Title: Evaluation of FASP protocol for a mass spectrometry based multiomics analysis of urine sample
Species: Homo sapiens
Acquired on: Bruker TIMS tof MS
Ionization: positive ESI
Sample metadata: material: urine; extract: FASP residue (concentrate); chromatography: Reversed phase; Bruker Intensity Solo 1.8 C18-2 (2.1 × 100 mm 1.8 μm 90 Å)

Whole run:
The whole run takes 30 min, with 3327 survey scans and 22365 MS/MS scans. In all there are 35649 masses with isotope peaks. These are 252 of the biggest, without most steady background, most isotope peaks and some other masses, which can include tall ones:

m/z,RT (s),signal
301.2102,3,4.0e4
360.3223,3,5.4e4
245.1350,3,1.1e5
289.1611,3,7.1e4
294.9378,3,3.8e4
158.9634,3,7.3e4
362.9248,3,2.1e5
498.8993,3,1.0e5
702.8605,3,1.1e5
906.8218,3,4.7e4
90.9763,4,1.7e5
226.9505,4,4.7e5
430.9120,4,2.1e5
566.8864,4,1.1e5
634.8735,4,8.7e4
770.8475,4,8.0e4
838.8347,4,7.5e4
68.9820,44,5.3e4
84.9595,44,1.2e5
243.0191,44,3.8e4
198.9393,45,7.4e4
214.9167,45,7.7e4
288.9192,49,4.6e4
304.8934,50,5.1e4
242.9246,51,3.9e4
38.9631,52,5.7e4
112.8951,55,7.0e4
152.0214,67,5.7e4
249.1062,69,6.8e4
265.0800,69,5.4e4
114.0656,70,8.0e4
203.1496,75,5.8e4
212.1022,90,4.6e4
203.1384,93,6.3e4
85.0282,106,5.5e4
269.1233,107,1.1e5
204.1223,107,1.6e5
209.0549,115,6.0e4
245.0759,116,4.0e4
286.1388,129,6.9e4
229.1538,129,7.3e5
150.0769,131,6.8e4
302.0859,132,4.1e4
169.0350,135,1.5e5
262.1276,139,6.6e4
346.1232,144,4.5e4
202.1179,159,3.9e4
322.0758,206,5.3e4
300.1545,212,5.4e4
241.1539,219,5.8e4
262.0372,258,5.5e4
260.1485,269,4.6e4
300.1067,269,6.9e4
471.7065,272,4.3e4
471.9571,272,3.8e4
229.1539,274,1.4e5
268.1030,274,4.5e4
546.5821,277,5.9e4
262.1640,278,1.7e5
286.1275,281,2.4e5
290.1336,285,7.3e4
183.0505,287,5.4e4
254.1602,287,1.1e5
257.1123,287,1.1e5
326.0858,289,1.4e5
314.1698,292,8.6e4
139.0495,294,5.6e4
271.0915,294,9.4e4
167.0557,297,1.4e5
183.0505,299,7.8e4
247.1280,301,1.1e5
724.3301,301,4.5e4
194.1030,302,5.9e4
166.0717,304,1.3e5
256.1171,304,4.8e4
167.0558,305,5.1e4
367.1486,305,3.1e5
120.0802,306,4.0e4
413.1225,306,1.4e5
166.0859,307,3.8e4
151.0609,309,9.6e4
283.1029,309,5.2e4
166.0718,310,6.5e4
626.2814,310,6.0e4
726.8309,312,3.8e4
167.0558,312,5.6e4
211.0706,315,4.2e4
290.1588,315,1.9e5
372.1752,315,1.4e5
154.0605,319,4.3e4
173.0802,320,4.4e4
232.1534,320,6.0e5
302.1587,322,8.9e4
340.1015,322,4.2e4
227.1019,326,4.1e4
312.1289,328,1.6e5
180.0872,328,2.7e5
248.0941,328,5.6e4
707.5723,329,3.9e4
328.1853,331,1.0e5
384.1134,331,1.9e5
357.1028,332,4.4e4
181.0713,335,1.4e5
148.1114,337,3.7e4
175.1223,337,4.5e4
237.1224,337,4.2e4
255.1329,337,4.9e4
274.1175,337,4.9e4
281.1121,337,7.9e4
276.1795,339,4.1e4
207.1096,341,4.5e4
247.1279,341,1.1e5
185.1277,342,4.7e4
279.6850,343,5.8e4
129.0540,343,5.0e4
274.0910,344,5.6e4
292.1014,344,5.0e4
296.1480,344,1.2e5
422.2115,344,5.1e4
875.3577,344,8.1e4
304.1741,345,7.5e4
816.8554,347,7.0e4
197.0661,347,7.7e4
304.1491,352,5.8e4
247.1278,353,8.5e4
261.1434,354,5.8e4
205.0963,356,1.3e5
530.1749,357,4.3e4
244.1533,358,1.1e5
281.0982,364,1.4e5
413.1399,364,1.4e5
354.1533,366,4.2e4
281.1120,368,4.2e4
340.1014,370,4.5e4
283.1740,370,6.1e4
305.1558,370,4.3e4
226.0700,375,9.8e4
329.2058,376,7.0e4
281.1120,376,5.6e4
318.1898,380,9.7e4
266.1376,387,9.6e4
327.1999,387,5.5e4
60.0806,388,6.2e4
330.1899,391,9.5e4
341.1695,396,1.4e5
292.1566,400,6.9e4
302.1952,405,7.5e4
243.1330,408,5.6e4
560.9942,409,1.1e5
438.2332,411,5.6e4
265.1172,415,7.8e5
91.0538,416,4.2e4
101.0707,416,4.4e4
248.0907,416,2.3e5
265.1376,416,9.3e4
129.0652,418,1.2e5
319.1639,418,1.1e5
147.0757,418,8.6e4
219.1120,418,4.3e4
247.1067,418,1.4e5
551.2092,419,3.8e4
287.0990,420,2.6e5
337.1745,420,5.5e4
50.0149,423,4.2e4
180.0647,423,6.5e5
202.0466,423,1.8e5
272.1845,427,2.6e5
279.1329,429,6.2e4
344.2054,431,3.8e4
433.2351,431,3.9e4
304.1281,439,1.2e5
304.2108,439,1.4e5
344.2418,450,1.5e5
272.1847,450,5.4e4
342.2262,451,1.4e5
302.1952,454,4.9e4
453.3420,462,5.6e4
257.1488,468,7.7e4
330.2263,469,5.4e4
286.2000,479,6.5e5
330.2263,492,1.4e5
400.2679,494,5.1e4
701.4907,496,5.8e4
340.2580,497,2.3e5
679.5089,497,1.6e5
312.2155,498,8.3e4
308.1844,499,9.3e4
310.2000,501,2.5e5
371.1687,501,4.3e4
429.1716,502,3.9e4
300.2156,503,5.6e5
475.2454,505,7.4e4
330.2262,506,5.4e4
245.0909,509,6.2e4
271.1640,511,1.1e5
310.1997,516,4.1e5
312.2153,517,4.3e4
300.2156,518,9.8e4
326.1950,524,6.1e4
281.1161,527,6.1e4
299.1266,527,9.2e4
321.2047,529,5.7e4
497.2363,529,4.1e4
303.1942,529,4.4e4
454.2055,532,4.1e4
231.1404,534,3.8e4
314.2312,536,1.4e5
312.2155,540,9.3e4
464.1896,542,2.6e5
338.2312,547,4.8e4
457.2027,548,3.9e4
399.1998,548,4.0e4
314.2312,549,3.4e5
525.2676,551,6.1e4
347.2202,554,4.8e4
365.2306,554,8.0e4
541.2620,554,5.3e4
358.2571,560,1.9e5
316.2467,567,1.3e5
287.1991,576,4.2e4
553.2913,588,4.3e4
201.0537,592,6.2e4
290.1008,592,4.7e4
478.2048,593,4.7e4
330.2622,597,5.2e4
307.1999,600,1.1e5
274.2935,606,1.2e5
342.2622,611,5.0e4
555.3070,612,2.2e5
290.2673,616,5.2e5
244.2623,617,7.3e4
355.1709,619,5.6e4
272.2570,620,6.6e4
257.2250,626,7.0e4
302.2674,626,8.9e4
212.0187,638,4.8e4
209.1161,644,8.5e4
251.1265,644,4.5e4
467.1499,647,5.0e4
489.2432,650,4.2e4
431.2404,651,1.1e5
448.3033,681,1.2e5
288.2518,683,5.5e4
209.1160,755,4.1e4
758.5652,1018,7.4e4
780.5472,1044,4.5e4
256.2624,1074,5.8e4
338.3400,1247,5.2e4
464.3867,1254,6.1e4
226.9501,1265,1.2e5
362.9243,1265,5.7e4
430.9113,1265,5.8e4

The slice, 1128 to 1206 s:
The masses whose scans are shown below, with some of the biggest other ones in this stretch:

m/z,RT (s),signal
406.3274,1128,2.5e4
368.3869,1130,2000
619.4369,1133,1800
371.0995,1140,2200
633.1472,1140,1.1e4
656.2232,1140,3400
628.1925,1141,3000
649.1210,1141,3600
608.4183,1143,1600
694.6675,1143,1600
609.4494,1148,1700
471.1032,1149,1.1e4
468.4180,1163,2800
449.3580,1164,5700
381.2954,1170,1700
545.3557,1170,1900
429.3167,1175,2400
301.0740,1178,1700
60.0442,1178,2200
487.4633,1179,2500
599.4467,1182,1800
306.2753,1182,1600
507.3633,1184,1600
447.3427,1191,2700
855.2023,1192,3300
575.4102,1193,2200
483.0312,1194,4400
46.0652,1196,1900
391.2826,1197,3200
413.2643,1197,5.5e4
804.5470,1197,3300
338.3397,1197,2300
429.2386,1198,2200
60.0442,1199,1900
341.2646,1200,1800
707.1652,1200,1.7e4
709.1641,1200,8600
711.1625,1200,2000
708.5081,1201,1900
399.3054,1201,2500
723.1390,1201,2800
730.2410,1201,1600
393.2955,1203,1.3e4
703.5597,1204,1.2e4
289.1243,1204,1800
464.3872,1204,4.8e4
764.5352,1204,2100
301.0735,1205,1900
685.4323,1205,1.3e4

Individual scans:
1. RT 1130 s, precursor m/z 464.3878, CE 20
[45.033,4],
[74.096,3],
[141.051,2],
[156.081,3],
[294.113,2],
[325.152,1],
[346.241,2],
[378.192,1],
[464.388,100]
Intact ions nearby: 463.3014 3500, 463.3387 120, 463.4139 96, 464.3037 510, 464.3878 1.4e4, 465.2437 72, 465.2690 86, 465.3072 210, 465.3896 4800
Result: Low-mass fragments fit 156.081 C11H10N+, 74.096 C4H12N+, 45.033 C2H5O+. No confident formula. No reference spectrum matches.

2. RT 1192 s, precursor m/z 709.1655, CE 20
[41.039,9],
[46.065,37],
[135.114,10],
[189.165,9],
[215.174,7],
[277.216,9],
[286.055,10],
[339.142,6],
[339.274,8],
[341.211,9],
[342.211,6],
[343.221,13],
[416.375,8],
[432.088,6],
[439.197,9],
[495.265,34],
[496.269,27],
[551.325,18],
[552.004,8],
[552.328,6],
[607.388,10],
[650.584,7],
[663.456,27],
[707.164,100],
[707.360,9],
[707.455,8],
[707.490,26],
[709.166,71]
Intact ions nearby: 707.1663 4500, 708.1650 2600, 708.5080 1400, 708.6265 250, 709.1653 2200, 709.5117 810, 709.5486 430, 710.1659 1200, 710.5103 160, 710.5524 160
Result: Low-mass fragments fit 46.065 C2H8N+, 41.039 C3H5+. No confident formula. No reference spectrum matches. The spectrum may be mixed.

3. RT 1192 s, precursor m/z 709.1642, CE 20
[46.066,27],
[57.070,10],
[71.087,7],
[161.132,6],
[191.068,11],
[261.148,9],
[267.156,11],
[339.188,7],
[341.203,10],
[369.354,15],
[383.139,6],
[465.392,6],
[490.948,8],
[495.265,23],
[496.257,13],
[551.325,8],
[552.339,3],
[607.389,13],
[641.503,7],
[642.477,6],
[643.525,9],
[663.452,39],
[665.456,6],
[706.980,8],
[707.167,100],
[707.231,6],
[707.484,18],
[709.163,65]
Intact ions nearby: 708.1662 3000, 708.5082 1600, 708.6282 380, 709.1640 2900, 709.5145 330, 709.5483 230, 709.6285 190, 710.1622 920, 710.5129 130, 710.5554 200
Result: Low-mass fragments fit 161.132 C12H17+, 57.070 C4H9+. No confident formula. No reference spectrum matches. The spectrum may be mixed.

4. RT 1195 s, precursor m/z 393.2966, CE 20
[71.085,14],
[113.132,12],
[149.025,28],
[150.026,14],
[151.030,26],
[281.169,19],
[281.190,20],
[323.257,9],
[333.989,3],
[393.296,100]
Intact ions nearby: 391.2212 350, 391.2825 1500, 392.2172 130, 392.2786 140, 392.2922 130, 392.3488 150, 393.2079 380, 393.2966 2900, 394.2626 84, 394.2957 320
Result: Ion formula probably C22H42NaO4+. A better scan would help confirm this.

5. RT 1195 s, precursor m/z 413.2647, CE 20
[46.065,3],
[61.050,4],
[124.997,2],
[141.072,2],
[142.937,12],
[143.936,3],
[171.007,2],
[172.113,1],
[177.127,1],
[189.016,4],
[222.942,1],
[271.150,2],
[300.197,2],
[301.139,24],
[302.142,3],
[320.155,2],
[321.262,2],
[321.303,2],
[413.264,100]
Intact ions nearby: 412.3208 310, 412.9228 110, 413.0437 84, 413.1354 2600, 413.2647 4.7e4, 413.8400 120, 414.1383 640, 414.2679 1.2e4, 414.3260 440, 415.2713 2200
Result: [M+Na]+ of C24H38O4; a weak lead is Diisooctyl phthalate, CC(C)CCCCCOC(=O)c1ccccc1C(=O)OCCCCCC(C)C or something close to it.

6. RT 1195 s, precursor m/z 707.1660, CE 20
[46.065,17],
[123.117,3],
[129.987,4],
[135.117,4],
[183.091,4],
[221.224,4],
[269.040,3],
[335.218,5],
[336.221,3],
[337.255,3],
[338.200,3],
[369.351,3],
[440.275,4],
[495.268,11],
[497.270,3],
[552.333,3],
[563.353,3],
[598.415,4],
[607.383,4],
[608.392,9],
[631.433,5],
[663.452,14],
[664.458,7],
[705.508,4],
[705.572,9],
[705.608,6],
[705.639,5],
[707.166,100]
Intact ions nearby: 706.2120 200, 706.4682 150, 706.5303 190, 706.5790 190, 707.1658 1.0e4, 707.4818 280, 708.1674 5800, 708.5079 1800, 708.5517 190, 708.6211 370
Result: Low-mass fragments fit 123.117 C9H15+, 46.065 C2H8N+. No confident formula. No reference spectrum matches.

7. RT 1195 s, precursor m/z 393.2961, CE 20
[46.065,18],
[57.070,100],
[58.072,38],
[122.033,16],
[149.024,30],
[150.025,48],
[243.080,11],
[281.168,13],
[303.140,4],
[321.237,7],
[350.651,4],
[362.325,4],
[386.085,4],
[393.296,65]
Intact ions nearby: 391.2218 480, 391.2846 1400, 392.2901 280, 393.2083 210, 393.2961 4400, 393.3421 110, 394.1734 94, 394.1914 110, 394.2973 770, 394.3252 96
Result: Ion formula probably C22H42NaO4+. A better scan would help confirm this.

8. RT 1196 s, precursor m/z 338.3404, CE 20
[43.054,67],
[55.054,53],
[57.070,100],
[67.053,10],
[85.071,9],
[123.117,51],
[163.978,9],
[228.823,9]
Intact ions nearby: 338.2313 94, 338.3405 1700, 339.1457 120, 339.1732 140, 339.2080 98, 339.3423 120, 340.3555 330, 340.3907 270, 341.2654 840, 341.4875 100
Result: Ion formula probably C22H44NO+. (p = 0.82).
Peak assignments:
  43.054 = C3H7+
  55.054 = C4H7+
  57.070 = C4H9+
  123.117 = C9H15+

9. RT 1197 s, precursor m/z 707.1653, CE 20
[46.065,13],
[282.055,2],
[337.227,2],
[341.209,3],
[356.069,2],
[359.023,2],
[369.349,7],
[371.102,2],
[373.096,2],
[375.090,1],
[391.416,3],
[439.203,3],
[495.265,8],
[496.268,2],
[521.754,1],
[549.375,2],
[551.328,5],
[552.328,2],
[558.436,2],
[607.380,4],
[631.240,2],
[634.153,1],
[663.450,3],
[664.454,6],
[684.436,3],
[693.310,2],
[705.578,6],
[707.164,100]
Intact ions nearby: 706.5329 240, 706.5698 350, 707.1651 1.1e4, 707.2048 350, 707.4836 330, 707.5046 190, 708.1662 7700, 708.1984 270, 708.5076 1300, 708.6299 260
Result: Low-mass fragments fit 46.065 C2H8N+. No confident formula. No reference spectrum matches.

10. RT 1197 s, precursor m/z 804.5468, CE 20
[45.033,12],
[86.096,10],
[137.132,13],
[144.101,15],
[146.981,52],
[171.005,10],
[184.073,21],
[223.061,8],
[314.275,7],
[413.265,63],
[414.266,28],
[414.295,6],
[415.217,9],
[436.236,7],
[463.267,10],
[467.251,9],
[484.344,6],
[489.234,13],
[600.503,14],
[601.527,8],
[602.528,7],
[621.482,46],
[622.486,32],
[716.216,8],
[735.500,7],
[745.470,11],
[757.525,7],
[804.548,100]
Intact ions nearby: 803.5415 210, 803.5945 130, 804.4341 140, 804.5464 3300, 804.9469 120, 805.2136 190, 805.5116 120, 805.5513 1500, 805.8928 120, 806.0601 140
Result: Ion formula probably C44H80NNaO8P+. (p = 0.57).
Peak assignments:
  45.033 = C2H5O+
  86.096 = C5H12N+
  137.132 = C10H17+
  144.101 = C7H14NO2+
  146.981 = C2H5NaO4P+
  223.061 = C14H9NO2+•
  414.295 = C24H41NNaO3+
  467.251 = C23H41NaO6P+
  602.528 = C42H68NO+
  804.548 = C44H80NNaO8P+ (precursor)

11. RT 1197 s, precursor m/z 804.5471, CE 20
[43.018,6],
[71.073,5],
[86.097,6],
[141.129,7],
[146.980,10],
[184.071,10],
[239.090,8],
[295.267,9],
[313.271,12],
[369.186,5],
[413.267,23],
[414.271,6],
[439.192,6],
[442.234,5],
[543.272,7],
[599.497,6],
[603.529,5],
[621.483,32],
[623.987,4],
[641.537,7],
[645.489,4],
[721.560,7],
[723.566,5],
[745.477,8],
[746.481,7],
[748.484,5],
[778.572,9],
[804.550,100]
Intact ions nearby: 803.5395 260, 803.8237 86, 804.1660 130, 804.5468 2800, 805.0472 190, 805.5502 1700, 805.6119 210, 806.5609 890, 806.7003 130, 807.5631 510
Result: Ion formula probably C44H80NNaO8P+. (p = 0.66). Class: Glycerophospholipids.
Peak assignments:
  43.018 = C2H3O+
  86.097 = C5H12N+
  146.980 = C2H5NaO4P+
  239.090 = C12H15O5+
  313.271 = C19H37O3+
  413.267 = C26H37O4+
  599.497 = C37H68NaO4+
  603.529 = C37H72NaO4+
  723.566 = C43H80O6P+ loss of CNNaO2
  745.477 = C41H71NaO8P+ loss of C3H9N
  746.481 = C41H72NaO8P+•
  748.484 = C40H72NNaO8P+ loss of C4H8
  804.550 = C44H80NNaO8P+ (precursor)

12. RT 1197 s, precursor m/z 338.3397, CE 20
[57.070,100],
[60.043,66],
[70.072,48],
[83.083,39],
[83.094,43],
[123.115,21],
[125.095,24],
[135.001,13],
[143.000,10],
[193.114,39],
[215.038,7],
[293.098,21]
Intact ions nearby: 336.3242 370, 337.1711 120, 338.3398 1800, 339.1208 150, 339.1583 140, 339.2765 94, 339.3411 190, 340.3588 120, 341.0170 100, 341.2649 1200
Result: Ion formula probably C22H44NO+. A better scan would help confirm this. Much of the strong signal is not assigned to this ion.

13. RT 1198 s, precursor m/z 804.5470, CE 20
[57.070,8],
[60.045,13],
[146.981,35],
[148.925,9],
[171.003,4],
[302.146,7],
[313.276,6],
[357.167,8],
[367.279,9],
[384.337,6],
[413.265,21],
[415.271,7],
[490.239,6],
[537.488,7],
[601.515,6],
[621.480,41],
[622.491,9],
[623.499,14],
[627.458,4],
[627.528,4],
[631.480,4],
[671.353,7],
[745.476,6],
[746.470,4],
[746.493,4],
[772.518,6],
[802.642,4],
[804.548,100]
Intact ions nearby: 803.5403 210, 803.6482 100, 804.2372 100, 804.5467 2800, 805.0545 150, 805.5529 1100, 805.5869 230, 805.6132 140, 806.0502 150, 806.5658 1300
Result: Ion formula probably C44H80NNaO8P+. (p = 0.74). Class: Glycerophospholipids.
Peak assignments:
  57.070 = C4H9+
  146.981 = C2H5NaO4P+
  313.276 = C22H35N+•
  537.488 = C37H63NO+•
  622.491 = C35H70NNaO4P+
  627.528 = C39H72NaO4+
  631.480 = C37H69NaO4P+
  745.476 = C41H71NaO8P+ loss of C3H9N
  746.470 = C40H70NNaO8P+ loss of C4H10
  804.548 = C44H80NNaO8P+ (precursor)

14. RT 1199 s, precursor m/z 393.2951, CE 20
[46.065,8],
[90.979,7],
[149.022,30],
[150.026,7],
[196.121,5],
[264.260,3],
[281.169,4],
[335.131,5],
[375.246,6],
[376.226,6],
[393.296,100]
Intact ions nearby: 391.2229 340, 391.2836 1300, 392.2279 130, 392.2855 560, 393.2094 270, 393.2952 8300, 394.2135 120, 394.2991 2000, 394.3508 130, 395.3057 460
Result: Ion formula probably C22H42NaO4+. A better scan would help confirm this.

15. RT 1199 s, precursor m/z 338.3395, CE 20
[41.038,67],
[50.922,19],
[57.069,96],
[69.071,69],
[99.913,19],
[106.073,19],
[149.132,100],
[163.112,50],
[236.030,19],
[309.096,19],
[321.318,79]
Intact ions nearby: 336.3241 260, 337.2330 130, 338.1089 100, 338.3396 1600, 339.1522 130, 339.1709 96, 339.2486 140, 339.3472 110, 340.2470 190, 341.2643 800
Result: Ion formula probably C22H44NO+.

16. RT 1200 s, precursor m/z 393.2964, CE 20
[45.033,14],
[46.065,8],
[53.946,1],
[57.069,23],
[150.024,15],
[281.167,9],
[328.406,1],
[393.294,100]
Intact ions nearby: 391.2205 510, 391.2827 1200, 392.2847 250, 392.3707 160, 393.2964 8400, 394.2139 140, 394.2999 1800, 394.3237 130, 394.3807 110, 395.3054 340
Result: [M+Na]+ of C22H42O4; a weak lead is Di(2-ethylhexyl) adipate, CCCCC(CC)COC(=O)CCCCC(=O)OCC(CC)CCCC or something close to it. (p = 0.52).
Peak assignments:
  45.033 = C2H5O+
  57.069 = C4H9+
  393.294 = C22H42NaO4+ (precursor)
Structure candidates for C22H42O4 [M+Na]+, most likely first:
  Di(2-ethylhexyl) adipate, CCCCC(CC)COC(=O)CCCCC(=O)OCC(CC)CCCC 47%
  something else 53%

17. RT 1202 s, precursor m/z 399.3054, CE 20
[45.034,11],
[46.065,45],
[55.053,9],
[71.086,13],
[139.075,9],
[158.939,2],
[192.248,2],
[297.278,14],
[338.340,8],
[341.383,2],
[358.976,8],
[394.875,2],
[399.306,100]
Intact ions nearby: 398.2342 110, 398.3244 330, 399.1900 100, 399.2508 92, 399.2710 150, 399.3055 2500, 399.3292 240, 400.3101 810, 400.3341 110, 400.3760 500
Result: Low-mass fragments fit 139.075 C8H11O2+, 46.065 C2H8N+, 45.034 C2H5O+. No confident formula. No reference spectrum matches.

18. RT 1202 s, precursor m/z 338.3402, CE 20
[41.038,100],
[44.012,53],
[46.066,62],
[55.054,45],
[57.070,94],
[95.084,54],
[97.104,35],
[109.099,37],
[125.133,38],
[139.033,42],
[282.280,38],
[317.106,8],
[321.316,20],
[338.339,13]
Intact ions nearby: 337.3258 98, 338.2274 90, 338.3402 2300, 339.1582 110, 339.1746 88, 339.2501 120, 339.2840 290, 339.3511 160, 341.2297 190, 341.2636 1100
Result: Ion formula probably C22H44NO+. (p = 0.84).
Peak assignments:
  41.038 = C3H5+
  44.012 = CH2NO+
  46.066 = C2H8N+
  55.054 = C4H7+
  57.070 = C4H9+
  125.133 = C9H17+
  338.339 = C22H44NO+ (precursor)

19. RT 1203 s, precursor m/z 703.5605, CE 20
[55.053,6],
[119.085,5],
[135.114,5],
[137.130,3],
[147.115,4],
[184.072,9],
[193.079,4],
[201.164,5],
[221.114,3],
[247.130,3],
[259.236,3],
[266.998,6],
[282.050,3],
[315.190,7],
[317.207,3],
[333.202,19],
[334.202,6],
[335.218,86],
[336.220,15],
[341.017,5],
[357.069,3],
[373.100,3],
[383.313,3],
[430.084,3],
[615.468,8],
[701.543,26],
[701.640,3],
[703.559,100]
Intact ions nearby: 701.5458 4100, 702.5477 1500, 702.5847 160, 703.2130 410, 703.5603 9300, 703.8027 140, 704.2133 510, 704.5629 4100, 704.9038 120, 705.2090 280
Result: Ion formula probably C45H76NaO4+. (p = 0.75).
Peak assignments:
  55.053 = C4H7+
  119.085 = C9H11+
  147.115 = C11H15+
  201.164 = C15H21+
  333.202 = C18H30NaO4+
  335.218 = C18H32NaO4+
  703.559 = C45H76NaO4+ (precursor)

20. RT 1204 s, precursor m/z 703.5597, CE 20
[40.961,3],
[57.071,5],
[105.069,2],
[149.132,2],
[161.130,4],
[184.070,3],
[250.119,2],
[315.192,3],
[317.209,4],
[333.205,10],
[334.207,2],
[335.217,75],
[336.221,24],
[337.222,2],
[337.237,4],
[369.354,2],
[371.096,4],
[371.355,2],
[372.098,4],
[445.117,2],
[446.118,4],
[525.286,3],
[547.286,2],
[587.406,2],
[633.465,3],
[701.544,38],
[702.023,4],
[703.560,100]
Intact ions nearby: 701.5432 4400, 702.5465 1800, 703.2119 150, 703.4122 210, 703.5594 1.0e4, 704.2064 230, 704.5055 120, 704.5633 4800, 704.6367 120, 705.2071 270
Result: Ion C45H76NaO4+, likely [M+Na]+ of C45H76O4; structure open. A better scan would help confirm this. (p = 0.70).
Peak assignments:
  315.192 = C18H28NaO3+
  317.209 = C20H29O3+
  333.205 = C20H29O4+
  335.217 = C18H32NaO4+
  337.237 = C20H33O4+
  703.560 = C45H76NaO4+ (precursor)

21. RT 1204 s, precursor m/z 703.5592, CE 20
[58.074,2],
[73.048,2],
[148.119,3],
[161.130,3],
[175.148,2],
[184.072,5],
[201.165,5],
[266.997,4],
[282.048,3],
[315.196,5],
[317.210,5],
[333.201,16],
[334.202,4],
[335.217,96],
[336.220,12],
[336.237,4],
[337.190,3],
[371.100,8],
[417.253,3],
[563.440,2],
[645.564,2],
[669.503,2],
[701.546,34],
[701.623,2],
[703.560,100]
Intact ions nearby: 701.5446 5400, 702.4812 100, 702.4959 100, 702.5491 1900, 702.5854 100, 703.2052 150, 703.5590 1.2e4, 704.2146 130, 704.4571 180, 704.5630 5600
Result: Ion C45H76NaO4+, likely [M+Na]+ of C45H76O4; structure open. (p = 0.72).
Peak assignments:
  317.210 = C20H29O3+
  333.201 = C18H30NaO4+
  335.217 = C18H32NaO4+
  703.560 = C45H76NaO4+ (precursor)

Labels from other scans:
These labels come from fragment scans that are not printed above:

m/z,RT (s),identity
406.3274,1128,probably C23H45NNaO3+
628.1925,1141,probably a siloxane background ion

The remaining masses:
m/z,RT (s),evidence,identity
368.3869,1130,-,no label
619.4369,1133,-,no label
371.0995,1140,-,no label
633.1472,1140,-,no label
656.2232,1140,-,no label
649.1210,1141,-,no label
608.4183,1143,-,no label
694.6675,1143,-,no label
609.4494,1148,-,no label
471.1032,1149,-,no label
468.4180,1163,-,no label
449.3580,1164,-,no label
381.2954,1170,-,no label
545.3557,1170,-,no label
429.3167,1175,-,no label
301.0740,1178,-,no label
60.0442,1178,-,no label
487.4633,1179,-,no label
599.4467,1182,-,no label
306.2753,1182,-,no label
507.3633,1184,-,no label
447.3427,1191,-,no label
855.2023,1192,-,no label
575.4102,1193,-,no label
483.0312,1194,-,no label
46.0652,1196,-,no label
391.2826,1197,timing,"probably [M+H]+ of the molecule that gives 413.2643 (tentatively Diisooctyl phthalate or an isomer), usually a lab contaminant"
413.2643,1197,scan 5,"tentatively Diisooctyl phthalate or an isomer, C24H38O4 [M+Na]+, usually a lab contaminant"
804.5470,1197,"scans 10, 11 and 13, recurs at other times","tentatively C44H80NNaO8P+ (perhaps background, or a peak's tail)"
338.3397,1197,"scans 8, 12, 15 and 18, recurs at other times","tentatively C22H44NO+ (perhaps background, or a peak's tail)"
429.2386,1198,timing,"probably [M+K]+ of the molecule that gives 413.2643 (tentatively Diisooctyl phthalate or an isomer), usually a lab contaminant"
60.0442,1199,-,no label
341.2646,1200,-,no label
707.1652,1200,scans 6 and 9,no label
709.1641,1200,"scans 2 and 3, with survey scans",probably an isotope peak of 707.1652
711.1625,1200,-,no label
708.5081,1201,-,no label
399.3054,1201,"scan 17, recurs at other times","no label (perhaps background, or a peak's tail)"
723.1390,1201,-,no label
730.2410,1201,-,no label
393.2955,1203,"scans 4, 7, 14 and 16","tentatively Di(2-ethylhexyl) adipate or an isomer, C22H42O4 [M+Na]+, usually a lab contaminant"
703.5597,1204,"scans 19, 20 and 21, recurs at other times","probably C45H76O4 [M+Na]+ (perhaps background, or a peak's tail)"
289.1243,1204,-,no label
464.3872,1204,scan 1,no label
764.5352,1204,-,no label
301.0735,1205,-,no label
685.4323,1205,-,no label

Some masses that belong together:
- At 1197 s, 3 masses probably come from one molecule, tentatively Diisooctyl phthalate or an isomer (C24H38O4), usually a lab contaminant: 413.2643 [M+Na]+, 391.2826 [M+H]+ and 429.2386 [M+K]+.